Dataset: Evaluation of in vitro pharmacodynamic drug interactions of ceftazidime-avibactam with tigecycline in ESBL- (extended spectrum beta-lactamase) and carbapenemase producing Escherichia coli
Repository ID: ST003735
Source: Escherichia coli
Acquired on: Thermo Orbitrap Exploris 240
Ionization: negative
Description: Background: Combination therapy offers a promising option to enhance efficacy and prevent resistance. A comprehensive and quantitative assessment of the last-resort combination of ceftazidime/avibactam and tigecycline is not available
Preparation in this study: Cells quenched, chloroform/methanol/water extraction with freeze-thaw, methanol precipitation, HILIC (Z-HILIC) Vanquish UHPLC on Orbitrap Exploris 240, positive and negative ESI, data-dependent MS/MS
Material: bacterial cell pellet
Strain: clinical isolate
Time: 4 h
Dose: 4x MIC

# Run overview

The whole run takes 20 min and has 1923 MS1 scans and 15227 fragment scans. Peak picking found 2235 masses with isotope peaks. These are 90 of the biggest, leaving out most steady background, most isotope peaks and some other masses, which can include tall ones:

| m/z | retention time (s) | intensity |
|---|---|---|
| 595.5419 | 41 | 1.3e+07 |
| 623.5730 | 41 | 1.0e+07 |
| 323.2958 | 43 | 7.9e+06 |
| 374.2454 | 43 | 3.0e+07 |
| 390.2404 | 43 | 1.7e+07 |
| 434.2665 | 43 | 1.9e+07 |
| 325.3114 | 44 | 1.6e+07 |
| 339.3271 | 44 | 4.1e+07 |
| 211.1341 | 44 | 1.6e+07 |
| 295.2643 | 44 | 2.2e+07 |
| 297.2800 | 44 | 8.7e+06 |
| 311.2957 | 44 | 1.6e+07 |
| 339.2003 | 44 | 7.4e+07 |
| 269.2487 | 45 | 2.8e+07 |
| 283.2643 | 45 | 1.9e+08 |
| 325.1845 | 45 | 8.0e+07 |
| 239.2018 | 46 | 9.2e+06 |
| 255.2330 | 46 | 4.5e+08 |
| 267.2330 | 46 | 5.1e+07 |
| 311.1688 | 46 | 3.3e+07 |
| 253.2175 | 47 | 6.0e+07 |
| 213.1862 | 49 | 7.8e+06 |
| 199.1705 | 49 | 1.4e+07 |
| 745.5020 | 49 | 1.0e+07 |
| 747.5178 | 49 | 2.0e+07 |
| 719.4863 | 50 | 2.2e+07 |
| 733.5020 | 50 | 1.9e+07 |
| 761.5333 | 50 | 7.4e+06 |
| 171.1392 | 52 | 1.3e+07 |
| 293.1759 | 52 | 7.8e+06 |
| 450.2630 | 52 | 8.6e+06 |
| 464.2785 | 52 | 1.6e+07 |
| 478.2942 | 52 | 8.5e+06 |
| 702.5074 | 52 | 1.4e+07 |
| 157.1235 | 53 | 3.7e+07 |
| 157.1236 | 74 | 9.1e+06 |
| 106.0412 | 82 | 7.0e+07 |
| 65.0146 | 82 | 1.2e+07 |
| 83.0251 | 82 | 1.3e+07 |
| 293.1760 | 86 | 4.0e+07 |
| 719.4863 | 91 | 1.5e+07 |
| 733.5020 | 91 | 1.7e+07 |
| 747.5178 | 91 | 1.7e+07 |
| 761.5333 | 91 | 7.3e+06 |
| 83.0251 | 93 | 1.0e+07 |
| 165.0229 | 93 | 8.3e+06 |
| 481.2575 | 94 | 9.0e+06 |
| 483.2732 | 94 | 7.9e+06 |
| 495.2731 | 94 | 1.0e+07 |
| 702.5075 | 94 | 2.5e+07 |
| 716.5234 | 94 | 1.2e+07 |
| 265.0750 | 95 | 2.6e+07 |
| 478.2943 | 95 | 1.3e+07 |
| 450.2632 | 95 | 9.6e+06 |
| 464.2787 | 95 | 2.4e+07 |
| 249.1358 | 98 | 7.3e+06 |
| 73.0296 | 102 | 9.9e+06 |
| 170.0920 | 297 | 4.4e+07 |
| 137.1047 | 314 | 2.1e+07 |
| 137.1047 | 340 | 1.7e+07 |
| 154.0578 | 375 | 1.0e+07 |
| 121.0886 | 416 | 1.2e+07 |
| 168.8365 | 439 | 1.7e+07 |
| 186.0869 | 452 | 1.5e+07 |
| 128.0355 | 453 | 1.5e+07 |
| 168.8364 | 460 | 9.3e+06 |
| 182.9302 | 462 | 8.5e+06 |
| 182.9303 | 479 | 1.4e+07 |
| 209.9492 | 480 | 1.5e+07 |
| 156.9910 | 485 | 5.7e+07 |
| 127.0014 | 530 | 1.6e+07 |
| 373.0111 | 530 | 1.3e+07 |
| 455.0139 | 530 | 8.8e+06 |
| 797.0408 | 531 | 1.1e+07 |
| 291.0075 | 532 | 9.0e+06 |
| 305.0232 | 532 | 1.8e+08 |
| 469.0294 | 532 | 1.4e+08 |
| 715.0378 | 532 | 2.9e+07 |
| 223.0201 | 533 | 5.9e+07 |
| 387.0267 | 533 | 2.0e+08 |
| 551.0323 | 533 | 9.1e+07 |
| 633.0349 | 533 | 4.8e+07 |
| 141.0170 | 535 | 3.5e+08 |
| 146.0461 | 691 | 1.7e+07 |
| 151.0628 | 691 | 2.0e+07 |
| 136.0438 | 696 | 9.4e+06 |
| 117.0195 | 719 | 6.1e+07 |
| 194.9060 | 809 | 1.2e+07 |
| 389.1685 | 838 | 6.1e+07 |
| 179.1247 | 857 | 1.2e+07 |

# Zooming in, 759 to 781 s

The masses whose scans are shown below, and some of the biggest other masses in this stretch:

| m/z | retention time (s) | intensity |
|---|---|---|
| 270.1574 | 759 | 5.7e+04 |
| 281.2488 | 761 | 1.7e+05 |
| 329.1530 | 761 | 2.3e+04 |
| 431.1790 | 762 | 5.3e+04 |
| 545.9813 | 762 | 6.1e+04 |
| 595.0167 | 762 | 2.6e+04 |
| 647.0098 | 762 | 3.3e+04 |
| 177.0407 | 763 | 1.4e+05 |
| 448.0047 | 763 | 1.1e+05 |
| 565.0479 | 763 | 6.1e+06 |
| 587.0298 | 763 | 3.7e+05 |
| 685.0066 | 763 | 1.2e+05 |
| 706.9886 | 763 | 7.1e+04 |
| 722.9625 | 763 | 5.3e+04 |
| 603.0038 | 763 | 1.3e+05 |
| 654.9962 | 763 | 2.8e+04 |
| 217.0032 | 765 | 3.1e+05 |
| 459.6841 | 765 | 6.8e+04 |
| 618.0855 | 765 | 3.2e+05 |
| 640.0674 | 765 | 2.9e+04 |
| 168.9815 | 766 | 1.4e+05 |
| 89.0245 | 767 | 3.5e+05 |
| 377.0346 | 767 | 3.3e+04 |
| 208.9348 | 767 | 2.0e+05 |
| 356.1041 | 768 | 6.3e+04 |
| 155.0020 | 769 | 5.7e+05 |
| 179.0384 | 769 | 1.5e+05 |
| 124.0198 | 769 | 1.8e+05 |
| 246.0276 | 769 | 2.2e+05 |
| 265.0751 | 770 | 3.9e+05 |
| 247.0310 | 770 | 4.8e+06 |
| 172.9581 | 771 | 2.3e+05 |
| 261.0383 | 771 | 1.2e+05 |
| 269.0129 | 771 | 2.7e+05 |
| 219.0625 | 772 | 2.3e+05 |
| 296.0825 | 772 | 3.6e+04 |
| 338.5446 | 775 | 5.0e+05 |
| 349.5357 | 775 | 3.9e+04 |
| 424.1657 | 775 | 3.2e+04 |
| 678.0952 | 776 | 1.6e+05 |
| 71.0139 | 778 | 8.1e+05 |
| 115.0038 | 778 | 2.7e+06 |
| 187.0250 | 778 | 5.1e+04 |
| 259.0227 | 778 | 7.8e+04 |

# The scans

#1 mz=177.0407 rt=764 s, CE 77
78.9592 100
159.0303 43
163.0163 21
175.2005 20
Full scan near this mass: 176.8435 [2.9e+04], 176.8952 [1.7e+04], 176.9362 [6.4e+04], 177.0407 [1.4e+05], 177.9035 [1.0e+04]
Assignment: Ion formula C6H9O6-; adduct and structure open. Much of the strong signal is not assigned to this ion.

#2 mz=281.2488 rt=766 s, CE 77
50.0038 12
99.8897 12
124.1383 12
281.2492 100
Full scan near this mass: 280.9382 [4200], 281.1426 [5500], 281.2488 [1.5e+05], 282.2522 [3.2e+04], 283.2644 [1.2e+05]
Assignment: Ion formula C18H33O2-; adduct and structure open.

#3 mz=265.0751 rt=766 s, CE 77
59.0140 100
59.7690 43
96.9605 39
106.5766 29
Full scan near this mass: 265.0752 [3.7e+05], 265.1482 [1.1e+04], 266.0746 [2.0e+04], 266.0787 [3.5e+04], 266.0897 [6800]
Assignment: Likely formula C10H18O6S ([M-H]-, ion C10H17O6S-). A better scan would help confirm this.
Peak assignments: 96.9605 HO4S-; 59.0140 C2H3O2-

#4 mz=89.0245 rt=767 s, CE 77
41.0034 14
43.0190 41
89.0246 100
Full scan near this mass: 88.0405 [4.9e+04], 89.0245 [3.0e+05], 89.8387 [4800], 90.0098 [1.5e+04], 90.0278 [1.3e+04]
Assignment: Ion formula C3H5O3-; adduct and structure open.
Peak assignments: 89.0246 C3H5O3- precursor; 43.0190 C2H3O- (CH2O2 lost); 41.0034 C2HO- (CH4O2 lost)

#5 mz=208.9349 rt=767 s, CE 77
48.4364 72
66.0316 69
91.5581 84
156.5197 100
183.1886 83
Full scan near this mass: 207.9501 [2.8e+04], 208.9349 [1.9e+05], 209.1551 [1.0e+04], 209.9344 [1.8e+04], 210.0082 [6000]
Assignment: Ion formula probably C2H6ClO5S2-. Another ion of the same compound would help confirm this. Much of the strong signal is not assigned to this ion.

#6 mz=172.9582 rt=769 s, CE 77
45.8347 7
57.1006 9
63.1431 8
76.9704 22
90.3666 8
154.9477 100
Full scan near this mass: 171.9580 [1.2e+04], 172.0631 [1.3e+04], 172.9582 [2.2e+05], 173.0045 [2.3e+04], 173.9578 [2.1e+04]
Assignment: Ion formula probably C2H5O5S2-. A better scan would help confirm this.
Peak assignments: 154.9477 C2H3O4S2- (H2O lost); 76.9704 CHO2S- (CH4O3S lost)

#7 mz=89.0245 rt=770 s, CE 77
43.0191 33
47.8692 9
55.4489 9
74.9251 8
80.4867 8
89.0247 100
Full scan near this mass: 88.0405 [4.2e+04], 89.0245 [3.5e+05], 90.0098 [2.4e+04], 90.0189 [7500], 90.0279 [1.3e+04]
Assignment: Ion formula C3H5O3-; adduct and structure open. A better scan would help confirm this.

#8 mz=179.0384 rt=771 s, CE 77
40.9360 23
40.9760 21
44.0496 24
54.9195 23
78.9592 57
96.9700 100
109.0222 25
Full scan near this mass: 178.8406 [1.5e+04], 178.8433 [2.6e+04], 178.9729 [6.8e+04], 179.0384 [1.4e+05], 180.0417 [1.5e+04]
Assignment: Likely inorganic or metal-containing ion.

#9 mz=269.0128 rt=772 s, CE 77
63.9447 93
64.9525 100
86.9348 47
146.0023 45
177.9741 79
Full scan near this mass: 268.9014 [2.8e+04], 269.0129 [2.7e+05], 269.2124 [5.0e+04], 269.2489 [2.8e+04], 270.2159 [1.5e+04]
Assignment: Likely inorganic or metal-containing ion.

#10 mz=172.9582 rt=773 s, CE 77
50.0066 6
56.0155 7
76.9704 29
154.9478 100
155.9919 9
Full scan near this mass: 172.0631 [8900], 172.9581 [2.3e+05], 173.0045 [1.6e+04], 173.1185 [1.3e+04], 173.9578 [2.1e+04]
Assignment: Ion formula probably C2H5O5S2-. A better scan would help confirm this.
Peak assignments: 154.9478 C2H3O4S2- (H2O lost); 76.9704 CHO2S- (CH4O3S lost)

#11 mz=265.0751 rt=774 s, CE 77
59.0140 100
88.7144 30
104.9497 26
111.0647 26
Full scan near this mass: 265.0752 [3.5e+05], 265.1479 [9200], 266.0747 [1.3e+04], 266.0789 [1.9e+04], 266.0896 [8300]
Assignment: Ion formula probably C10H17O6S-.
Peak assignments: 59.0140 C2H3O2-

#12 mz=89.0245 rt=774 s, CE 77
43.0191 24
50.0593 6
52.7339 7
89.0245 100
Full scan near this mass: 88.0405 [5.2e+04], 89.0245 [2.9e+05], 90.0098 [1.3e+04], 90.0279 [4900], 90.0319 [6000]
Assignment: Ion formula C3H5O3-; adduct and structure open. A better scan would help confirm this.
Peak assignments: 89.0245 C3H5O3- precursor; 43.0191 C2H3O- (CH2O2 lost)

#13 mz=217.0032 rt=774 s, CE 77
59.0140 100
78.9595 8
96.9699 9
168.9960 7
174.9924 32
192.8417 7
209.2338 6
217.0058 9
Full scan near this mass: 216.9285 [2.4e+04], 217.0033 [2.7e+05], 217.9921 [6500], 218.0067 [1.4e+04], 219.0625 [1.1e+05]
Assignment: Neutral losses: C2H2O to 174.9924.

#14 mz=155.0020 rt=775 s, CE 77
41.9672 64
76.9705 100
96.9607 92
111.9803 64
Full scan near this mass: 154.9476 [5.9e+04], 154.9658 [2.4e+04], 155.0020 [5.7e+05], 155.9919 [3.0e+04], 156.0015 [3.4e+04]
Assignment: Likely formula C3H8O5S ([M-H]-, ion C3H7O5S-).
Ranked candidates for C3H8O5S [M-H]-: 2-hydroxypropan-2-yl hydrogen sulfate, CC(C)(O)OS(=O)(=O)O (10%); LLQ, O=S(=O)(O)CC(O)CO (3%); something else (87%)
Peak assignments: 96.9607 HO4S- (C3H6O lost); 76.9705 CHO2S- (C2H6O3 lost)

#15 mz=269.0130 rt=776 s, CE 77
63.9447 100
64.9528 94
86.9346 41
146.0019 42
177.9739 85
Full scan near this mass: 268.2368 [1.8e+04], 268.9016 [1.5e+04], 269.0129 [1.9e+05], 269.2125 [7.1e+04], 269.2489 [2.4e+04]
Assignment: Likely inorganic or metal-containing ion.

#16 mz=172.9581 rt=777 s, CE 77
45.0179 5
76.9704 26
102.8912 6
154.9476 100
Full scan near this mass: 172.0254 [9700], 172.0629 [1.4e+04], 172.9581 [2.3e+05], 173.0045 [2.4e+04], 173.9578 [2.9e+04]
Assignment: Likely inorganic or metal-containing ion.

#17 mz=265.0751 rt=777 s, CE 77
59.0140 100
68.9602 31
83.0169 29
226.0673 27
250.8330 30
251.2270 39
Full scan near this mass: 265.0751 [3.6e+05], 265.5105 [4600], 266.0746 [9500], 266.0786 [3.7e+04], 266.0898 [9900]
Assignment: Ion formula C10H17O6S-; adduct and structure open. A better scan would help confirm this.

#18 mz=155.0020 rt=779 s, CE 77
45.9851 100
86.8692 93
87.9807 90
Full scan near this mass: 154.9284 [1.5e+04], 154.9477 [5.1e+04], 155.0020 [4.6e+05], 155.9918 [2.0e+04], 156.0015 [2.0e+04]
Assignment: Ion formula probably C3H7O5S-. A better scan would help confirm this.

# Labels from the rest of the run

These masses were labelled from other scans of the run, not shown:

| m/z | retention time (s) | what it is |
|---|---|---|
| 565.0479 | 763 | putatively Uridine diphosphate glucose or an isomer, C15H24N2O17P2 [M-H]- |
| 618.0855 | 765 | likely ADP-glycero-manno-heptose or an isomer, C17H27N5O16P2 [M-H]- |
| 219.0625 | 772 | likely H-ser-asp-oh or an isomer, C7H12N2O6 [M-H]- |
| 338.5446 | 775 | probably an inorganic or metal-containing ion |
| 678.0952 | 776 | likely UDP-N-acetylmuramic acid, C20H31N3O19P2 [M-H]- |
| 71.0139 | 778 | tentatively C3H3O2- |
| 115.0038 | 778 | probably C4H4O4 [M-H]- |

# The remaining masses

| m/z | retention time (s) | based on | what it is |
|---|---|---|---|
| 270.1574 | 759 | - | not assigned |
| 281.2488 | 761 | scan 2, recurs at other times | probably C18H33O2- (perhaps background, or a peak's tail) |
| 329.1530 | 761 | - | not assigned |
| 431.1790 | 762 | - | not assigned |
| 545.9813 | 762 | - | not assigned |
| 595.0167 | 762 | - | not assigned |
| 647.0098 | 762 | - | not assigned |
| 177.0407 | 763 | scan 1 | probably C6H9O6- (the spectrum may be mixed) |
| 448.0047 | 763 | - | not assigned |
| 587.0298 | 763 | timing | probably [M+Na-2H]- of the molecule that gives 565.0479 (putatively Uridine diphosphate glucose or an isomer) |
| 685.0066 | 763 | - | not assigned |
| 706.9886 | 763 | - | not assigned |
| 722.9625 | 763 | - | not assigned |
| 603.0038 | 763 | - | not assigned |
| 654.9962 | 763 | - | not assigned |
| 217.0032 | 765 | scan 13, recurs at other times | not assigned (perhaps background, or a peak's tail) |
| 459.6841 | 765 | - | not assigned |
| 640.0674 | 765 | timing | probably [M+Na-2H]- of the molecule that gives 618.0855 (likely ADP-glycero-manno-heptose or an isomer) |
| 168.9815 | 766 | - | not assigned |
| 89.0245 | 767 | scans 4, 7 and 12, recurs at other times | C3H5O3- (perhaps background, or a peak's tail) |
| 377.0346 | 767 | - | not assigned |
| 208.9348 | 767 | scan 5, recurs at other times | tentatively C2H6ClO5S2- (the spectrum may be mixed) (perhaps background, or a peak's tail) |
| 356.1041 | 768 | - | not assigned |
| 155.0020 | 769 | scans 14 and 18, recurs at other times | probably C3H8O5S [M-H]- (perhaps background, or a peak's tail) |
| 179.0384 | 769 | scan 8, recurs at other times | probably an inorganic or metal-containing ion (perhaps background, or a peak's tail) |
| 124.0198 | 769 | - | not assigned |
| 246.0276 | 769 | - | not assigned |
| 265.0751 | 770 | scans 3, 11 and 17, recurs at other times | probably C10H18O6S [M-H]- (perhaps background, or a peak's tail) |
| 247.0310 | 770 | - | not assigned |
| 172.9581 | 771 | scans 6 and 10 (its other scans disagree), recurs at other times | tentatively C2H5O5S2- (perhaps background, or a peak's tail) |
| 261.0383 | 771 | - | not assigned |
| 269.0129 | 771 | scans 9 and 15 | probably an inorganic or metal-containing ion |
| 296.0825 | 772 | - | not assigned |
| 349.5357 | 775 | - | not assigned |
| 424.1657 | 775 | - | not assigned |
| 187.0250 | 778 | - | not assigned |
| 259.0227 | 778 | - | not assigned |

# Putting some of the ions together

- At 763 s, 2 masses probably come from one molecule, putatively Uridine diphosphate glucose or an isomer (C15H24N2O17P2): 565.0479 [M-H]- and 587.0298 [M+Na-2H]-.
- At 765 s, 2 masses probably come from one molecule, likely ADP-glycero-manno-heptose or an isomer (C17H27N5O16P2): 618.0855 [M-H]- and 640.0674 [M+Na-2H]-.